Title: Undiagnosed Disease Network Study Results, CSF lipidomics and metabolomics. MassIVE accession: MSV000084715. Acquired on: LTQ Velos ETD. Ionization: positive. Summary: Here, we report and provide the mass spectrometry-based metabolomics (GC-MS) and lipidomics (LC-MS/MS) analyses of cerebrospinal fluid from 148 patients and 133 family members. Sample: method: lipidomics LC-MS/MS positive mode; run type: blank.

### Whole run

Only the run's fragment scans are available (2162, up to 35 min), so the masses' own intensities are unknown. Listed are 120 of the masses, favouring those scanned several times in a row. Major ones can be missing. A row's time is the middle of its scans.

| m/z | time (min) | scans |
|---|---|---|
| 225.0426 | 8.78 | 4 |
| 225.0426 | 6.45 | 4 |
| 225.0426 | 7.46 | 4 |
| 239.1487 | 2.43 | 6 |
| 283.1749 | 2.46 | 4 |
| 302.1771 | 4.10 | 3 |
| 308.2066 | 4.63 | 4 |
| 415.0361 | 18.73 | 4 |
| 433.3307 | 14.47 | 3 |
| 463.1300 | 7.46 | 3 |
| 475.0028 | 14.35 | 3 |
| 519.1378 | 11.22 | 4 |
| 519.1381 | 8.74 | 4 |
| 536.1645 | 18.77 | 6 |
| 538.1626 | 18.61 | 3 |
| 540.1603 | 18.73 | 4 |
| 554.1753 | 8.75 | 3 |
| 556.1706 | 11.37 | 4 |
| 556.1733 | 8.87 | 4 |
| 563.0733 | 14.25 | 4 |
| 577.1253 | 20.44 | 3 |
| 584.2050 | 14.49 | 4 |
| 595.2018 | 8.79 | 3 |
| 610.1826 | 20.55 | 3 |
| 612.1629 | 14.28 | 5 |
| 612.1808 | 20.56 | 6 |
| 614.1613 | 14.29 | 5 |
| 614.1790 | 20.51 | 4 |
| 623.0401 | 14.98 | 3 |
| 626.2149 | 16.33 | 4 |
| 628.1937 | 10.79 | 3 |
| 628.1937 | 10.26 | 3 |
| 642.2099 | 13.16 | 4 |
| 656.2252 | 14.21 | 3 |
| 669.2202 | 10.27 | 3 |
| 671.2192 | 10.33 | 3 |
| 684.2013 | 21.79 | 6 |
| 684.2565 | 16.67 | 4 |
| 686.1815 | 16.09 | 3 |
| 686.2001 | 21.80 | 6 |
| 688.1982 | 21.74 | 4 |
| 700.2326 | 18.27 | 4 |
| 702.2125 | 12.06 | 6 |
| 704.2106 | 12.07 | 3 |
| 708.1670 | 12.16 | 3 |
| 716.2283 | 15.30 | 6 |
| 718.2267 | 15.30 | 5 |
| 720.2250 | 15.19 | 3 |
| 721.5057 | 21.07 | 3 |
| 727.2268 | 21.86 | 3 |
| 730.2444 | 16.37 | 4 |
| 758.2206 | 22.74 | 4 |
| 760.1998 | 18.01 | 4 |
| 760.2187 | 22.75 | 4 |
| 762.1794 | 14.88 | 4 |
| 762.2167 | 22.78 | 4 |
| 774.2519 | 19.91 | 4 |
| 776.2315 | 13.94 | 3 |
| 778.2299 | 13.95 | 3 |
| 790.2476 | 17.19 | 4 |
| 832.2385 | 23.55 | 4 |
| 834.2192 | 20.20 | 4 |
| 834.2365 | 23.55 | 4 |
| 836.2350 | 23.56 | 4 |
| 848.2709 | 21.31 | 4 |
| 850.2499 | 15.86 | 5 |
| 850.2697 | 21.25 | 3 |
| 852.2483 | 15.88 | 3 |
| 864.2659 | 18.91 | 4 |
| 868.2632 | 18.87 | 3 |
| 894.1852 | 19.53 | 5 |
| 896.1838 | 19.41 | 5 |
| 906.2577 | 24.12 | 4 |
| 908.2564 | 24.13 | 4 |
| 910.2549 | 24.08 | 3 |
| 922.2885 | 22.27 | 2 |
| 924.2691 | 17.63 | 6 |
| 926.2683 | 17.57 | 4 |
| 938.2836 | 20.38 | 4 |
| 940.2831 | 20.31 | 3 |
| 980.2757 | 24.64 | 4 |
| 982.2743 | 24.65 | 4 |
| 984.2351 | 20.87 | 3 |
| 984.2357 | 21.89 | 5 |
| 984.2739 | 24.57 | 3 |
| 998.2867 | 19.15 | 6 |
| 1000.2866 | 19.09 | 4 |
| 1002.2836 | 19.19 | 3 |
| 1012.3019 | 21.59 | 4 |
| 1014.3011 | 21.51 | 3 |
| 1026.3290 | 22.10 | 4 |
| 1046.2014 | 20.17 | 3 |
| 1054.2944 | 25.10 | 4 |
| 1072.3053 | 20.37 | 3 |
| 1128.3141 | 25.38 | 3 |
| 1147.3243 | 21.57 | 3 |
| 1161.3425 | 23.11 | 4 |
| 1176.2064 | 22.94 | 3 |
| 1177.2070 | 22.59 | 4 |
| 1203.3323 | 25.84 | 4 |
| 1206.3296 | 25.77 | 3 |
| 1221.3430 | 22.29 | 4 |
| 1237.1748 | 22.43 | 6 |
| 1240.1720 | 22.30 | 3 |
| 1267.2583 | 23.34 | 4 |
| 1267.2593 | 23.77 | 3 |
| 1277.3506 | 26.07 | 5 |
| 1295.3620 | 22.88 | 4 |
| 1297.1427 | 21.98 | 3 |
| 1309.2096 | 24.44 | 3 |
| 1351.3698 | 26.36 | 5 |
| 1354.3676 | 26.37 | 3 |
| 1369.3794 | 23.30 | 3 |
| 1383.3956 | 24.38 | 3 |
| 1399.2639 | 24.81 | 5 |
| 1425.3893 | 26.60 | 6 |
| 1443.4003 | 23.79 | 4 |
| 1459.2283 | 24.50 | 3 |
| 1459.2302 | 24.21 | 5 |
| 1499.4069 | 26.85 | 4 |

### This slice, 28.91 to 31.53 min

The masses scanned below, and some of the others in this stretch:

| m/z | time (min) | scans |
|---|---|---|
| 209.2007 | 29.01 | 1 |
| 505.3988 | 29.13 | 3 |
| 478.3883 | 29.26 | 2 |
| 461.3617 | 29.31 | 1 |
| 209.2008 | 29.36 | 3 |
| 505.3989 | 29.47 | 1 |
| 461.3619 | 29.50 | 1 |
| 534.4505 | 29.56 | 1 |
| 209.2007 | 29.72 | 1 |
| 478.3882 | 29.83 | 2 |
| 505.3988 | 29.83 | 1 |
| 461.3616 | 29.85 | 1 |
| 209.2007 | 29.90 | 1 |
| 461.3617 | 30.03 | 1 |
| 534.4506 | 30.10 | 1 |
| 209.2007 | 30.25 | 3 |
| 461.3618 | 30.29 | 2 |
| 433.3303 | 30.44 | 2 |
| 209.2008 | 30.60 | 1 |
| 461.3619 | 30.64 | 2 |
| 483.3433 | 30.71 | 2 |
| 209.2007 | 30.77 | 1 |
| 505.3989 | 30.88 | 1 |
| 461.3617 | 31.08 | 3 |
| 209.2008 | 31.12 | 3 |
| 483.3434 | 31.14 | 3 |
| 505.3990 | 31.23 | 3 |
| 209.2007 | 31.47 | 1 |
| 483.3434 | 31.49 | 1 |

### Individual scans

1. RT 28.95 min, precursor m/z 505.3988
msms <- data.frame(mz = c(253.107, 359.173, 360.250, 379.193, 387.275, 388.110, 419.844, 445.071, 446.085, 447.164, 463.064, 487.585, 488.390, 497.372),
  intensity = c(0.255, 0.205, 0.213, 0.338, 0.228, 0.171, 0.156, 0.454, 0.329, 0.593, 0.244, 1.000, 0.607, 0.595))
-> Best ion formula, uncertain: C30H53N2O4+. A better scan would help confirm this. Much of the strong signal is not assigned to this ion.

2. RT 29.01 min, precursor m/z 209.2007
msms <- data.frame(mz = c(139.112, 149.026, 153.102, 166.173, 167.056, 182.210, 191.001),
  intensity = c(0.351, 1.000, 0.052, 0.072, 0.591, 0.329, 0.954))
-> Ion formula C13H25N2+; adduct and structure open. A better scan would help confirm this. Much of the strong signal is not assigned to this ion.

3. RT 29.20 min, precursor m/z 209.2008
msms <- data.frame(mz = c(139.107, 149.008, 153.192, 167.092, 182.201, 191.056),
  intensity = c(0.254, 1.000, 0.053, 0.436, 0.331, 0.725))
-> Ion formula C13H25N2+; adduct and structure open. A better scan would help confirm this. Much of the strong signal is not assigned to this ion.

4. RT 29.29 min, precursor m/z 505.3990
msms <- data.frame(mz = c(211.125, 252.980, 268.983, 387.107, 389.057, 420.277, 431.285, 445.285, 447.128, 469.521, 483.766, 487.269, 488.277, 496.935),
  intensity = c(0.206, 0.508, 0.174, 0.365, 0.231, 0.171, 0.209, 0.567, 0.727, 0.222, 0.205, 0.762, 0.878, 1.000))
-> Best ion formula, uncertain: C30H53N2O4+. A better scan would help confirm this. Much of the strong signal is not assigned to this ion.

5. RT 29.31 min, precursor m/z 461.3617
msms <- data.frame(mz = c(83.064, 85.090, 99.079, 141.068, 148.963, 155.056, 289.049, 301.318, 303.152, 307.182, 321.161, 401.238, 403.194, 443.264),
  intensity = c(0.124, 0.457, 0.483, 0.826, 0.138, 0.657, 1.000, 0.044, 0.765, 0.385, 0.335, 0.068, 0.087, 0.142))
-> Best ion formula, uncertain: C29H49O4+. Another ion of the same compound would help confirm this. Much of the strong signal is not assigned to this ion.

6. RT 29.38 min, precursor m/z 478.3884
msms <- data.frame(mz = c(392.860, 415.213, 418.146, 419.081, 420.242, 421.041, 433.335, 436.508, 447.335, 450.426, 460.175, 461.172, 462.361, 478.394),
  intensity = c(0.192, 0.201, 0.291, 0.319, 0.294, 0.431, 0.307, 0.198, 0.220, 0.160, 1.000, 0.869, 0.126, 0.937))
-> Best ion formula, uncertain: C29H52NO4+. A better scan would help confirm this. Much of the strong signal is not assigned to this ion.

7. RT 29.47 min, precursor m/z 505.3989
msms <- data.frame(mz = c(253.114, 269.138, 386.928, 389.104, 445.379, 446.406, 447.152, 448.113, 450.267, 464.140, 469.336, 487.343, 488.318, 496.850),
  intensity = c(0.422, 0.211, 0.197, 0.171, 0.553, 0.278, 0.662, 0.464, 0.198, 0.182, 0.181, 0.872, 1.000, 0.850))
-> Best ion formula, uncertain: C30H53N2O4+. A better scan would help confirm this. Much of the strong signal is not assigned to this ion.

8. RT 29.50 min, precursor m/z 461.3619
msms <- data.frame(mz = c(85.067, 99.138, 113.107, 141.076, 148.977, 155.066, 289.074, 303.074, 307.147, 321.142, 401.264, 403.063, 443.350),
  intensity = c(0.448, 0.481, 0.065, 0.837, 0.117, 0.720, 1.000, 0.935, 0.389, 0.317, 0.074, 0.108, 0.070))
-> Best ion formula, uncertain: C29H49O4+. A better scan would help confirm this. Much of the strong signal is not assigned to this ion.

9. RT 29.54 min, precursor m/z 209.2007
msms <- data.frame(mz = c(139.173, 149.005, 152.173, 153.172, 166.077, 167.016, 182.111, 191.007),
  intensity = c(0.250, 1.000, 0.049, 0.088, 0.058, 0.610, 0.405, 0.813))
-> Ion formula C13H25N2+; adduct and structure open. A better scan would help confirm this. Much of the strong signal is not assigned to this ion.

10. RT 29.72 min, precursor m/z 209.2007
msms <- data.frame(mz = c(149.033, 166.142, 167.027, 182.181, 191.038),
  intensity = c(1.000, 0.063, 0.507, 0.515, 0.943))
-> Ion formula C13H25N2+; adduct and structure open. A better scan would help confirm this. Much of the strong signal is not assigned to this ion.

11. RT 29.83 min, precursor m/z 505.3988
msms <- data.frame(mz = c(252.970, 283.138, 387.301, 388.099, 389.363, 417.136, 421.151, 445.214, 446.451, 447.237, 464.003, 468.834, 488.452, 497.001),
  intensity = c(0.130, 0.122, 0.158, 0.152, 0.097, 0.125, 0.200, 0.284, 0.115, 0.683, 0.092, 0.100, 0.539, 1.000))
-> Best ion formula, uncertain: C30H53N2O4+. A better scan would help confirm this. Much of the strong signal is not assigned to this ion.

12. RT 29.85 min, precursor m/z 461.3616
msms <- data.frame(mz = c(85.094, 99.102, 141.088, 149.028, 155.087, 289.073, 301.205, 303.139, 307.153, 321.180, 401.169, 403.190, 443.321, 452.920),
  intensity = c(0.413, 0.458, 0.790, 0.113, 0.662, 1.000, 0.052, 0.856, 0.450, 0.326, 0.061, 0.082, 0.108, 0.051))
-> Best ion formula, uncertain: C29H49O4+. Another ion of the same compound would help confirm this. Much of the strong signal is not assigned to this ion.

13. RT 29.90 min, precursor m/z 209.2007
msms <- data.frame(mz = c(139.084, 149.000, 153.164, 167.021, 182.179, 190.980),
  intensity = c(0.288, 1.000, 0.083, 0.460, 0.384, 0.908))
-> Ion formula C13H25N2+; adduct and structure open. A better scan would help confirm this. Much of the strong signal is not assigned to this ion.

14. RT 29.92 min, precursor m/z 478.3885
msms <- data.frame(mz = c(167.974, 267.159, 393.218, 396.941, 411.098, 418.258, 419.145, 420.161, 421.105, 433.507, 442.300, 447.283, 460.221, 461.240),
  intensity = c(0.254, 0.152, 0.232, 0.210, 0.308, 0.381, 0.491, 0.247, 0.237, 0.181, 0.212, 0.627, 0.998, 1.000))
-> Best ion formula, uncertain: C29H52NO4+. A better scan would help confirm this. Much of the strong signal is not assigned to this ion.

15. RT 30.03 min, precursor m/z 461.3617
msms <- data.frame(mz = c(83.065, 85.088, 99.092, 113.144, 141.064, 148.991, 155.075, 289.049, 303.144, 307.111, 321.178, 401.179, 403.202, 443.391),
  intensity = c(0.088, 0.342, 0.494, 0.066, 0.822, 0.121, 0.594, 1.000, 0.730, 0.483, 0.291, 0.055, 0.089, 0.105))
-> Best ion formula, uncertain: C29H49O4+. Another ion of the same compound would help confirm this. Much of the strong signal is not assigned to this ion.

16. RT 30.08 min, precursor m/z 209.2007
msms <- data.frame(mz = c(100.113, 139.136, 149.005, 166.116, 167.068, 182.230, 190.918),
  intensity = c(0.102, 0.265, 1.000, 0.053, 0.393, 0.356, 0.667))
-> Reads as siloxane background ion. A better scan would help confirm this.

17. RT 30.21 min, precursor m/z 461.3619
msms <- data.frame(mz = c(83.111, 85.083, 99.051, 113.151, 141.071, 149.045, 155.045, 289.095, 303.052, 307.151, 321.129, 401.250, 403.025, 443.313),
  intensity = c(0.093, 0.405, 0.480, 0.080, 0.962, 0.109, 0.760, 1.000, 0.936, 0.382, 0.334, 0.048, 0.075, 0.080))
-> Best ion formula, uncertain: C29H49O4+. Another ion of the same compound would help confirm this. Much of the strong signal is not assigned to this ion.

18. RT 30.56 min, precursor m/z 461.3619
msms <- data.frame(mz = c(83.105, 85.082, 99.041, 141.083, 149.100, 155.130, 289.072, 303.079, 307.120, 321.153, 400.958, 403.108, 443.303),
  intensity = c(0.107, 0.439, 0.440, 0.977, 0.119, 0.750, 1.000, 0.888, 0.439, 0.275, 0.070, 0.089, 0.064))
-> Best ion formula, uncertain: C29H49O4+. Another ion of the same compound would help confirm this. Much of the strong signal is not assigned to this ion.

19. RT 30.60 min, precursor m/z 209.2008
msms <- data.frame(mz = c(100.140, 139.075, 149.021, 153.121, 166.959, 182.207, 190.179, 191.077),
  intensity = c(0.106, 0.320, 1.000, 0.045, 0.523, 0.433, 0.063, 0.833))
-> Ion formula C13H25N2+; adduct and structure open. A better scan would help confirm this. Much of the strong signal is not assigned to this ion.

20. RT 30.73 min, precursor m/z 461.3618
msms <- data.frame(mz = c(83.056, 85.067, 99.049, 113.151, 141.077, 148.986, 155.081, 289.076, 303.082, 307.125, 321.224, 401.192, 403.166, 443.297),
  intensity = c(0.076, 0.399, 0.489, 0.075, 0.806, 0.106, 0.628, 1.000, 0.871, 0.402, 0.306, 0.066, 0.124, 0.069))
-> Best ion formula, uncertain: C29H49O4+. Another ion of the same compound would help confirm this. Much of the strong signal is not assigned to this ion.

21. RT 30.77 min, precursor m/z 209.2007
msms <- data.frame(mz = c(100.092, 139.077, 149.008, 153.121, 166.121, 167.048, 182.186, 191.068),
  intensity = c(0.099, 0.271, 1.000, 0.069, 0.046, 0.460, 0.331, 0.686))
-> Ion formula C13H25N2+; adduct and structure open. A better scan would help confirm this. Much of the strong signal is not assigned to this ion.

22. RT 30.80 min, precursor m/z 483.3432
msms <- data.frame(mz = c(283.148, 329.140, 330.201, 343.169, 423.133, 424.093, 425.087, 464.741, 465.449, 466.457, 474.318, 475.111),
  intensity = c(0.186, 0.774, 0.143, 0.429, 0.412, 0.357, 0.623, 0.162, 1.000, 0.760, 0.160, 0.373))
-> Best ion formula, uncertain: C29H48NaO4+. Another ion of the same compound would help confirm this.

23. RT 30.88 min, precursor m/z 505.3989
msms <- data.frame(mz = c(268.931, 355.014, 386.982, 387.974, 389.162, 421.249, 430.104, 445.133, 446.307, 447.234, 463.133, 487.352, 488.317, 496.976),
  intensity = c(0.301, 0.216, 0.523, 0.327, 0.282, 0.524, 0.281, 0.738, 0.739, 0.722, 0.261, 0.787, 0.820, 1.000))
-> Best ion formula, uncertain: C30H53N2O4+. A better scan would help confirm this. Much of the strong signal is not assigned to this ion.

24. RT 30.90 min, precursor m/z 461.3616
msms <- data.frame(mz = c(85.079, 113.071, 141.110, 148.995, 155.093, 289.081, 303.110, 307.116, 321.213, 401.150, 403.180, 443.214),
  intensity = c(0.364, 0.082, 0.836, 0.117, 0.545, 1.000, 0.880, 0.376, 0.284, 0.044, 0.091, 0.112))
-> Best ion formula, uncertain: C29H49O4+. Another ion of the same compound would help confirm this. Much of the strong signal is not assigned to this ion.

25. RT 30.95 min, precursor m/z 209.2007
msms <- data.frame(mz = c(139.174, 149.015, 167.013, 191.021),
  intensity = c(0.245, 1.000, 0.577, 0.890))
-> Ion formula C13H25N2+; adduct and structure open. A better scan would help confirm this. Much of the strong signal is not assigned to this ion.

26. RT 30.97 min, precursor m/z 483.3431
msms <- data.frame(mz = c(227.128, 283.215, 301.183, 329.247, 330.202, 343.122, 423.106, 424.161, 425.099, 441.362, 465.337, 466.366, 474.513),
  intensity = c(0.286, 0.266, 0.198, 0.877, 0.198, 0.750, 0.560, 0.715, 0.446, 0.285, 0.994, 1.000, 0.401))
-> Best ion formula, uncertain: C29H48NaO4+. Another ion of the same compound would help confirm this.

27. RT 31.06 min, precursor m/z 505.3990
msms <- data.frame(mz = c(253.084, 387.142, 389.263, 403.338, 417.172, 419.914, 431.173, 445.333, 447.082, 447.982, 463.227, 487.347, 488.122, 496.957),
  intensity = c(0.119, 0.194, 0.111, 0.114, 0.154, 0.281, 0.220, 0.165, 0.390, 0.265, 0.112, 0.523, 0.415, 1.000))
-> Best ion formula, uncertain: C30H53N2O4+. A better scan would help confirm this. Much of the strong signal is not assigned to this ion.

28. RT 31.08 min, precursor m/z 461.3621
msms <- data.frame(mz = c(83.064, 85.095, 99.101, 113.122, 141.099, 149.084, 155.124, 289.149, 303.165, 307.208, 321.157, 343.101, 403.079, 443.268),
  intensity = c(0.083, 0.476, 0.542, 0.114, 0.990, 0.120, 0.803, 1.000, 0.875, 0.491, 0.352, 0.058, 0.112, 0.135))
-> Best ion formula, uncertain: C29H49O4+. Another ion of the same compound would help confirm this. Much of the strong signal is not assigned to this ion.

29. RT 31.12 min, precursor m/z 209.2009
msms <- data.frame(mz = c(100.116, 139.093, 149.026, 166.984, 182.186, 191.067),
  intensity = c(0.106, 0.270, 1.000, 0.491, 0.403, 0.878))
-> Ion formula C13H25N2+; adduct and structure open. A better scan would help confirm this. Much of the strong signal is not assigned to this ion.

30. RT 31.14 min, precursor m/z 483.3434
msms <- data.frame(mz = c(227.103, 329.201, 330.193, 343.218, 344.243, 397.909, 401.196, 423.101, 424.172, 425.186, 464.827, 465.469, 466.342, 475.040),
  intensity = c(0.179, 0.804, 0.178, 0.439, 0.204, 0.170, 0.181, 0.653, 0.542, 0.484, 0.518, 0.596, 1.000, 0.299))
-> Best ion formula, uncertain: C29H48NaO4+. Another ion of the same compound would help confirm this.

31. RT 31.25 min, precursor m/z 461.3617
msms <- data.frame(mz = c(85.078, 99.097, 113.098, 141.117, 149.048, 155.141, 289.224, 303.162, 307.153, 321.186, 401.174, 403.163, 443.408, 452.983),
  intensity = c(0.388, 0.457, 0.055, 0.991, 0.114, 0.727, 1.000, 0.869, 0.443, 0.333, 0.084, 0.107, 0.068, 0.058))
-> Best ion formula, uncertain: C29H49O4+. Another ion of the same compound would help confirm this. Much of the strong signal is not assigned to this ion.

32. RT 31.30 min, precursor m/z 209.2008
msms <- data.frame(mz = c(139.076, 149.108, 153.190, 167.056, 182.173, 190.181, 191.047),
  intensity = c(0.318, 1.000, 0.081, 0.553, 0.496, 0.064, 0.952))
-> Best ion formula, uncertain: C13H25N2+. A better scan would help confirm this. Much of the strong signal is not assigned to this ion.

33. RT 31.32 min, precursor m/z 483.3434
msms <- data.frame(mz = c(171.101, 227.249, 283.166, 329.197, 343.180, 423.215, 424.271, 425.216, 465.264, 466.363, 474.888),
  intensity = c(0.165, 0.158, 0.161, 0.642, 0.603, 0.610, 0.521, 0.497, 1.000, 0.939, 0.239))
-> Best ion formula, uncertain: C29H48NaO4+. Another ion of the same compound would help confirm this.

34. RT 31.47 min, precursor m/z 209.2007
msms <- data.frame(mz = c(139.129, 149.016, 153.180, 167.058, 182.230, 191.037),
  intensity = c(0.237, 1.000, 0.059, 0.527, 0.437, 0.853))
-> Best ion formula, uncertain: C13H25N2+. A better scan would help confirm this. Much of the strong signal is not assigned to this ion.

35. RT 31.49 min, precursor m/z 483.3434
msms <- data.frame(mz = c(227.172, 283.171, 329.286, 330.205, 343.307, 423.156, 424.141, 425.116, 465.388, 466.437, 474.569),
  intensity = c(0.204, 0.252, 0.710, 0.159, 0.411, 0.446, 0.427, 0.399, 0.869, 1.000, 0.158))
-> Best ion formula, uncertain: C29H48NaO4+. Another ion of the same compound would help confirm this.

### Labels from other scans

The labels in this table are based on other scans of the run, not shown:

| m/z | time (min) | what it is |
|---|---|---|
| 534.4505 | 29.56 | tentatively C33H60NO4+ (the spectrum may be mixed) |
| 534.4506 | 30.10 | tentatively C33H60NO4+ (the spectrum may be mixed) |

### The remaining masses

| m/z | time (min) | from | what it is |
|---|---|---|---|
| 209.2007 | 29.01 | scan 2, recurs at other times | probably C13H25N2+ (the spectrum may be mixed) (perhaps background, or a peak's tail) |
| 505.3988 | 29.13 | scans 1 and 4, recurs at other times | tentatively C30H53N2O4+ (the spectrum may be mixed) (perhaps background, or a peak's tail) |
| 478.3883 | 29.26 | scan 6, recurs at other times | tentatively C29H52NO4+ (the spectrum may be mixed) (perhaps background, or a peak's tail) |
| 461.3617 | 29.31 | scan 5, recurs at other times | tentatively C29H49O4+ (the spectrum may be mixed) (perhaps background, or a peak's tail) |
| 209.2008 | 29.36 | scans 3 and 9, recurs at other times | probably C13H25N2+ (the spectrum may be mixed) (perhaps background, or a peak's tail) |
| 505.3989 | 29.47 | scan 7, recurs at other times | tentatively C30H53N2O4+ (the spectrum may be mixed) (perhaps background, or a peak's tail) |
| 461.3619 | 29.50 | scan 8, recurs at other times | tentatively C29H49O4+ (the spectrum may be mixed) (perhaps background, or a peak's tail) |
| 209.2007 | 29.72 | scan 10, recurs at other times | probably C13H25N2+ (the spectrum may be mixed) (perhaps background, or a peak's tail) |
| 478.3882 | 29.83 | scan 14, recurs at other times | tentatively C29H52NO4+ (the spectrum may be mixed) (perhaps background, or a peak's tail) |
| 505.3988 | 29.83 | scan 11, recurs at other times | tentatively C30H53N2O4+ (the spectrum may be mixed) (perhaps background, or a peak's tail) |
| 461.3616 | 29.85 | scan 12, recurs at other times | tentatively C29H49O4+ (the spectrum may be mixed) (perhaps background, or a peak's tail) |
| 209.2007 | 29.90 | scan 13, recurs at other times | probably C13H25N2+ (the spectrum may be mixed) (perhaps background, or a peak's tail) |
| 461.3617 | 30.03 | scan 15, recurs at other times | tentatively C29H49O4+ (the spectrum may be mixed) (perhaps background, or a peak's tail) |
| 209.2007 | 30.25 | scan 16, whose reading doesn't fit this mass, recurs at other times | not assigned (perhaps background, or a peak's tail) |
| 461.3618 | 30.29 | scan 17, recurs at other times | tentatively C29H49O4+ (the spectrum may be mixed) (perhaps background, or a peak's tail) |
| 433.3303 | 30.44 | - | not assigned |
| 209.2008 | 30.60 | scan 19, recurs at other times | probably C13H25N2+ (the spectrum may be mixed) (perhaps background, or a peak's tail) |
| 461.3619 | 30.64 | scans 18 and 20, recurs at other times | tentatively C29H49O4+ (the spectrum may be mixed) (perhaps background, or a peak's tail) |
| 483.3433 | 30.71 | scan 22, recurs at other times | tentatively C29H48NaO4+ (perhaps background, or a peak's tail) |
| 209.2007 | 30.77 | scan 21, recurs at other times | probably C13H25N2+ (the spectrum may be mixed) (perhaps background, or a peak's tail) |
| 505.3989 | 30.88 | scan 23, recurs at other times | tentatively C30H53N2O4+ (the spectrum may be mixed) (perhaps background, or a peak's tail) |
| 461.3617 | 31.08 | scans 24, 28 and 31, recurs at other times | tentatively C29H49O4+ (the spectrum may be mixed) (perhaps background, or a peak's tail) |
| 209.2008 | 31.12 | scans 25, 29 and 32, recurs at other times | probably C13H25N2+ (the spectrum may be mixed) (perhaps background, or a peak's tail) |
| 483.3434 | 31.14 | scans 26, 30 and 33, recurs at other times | tentatively C29H48NaO4+ (perhaps background, or a peak's tail) |
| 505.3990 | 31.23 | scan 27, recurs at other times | tentatively C30H53N2O4+ (the spectrum may be mixed) (perhaps background, or a peak's tail) |
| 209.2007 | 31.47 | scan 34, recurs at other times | tentatively C13H25N2+ (the spectrum may be mixed) (perhaps background, or a peak's tail) |
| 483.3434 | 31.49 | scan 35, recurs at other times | tentatively C29H48NaO4+ (perhaps background, or a peak's tail) |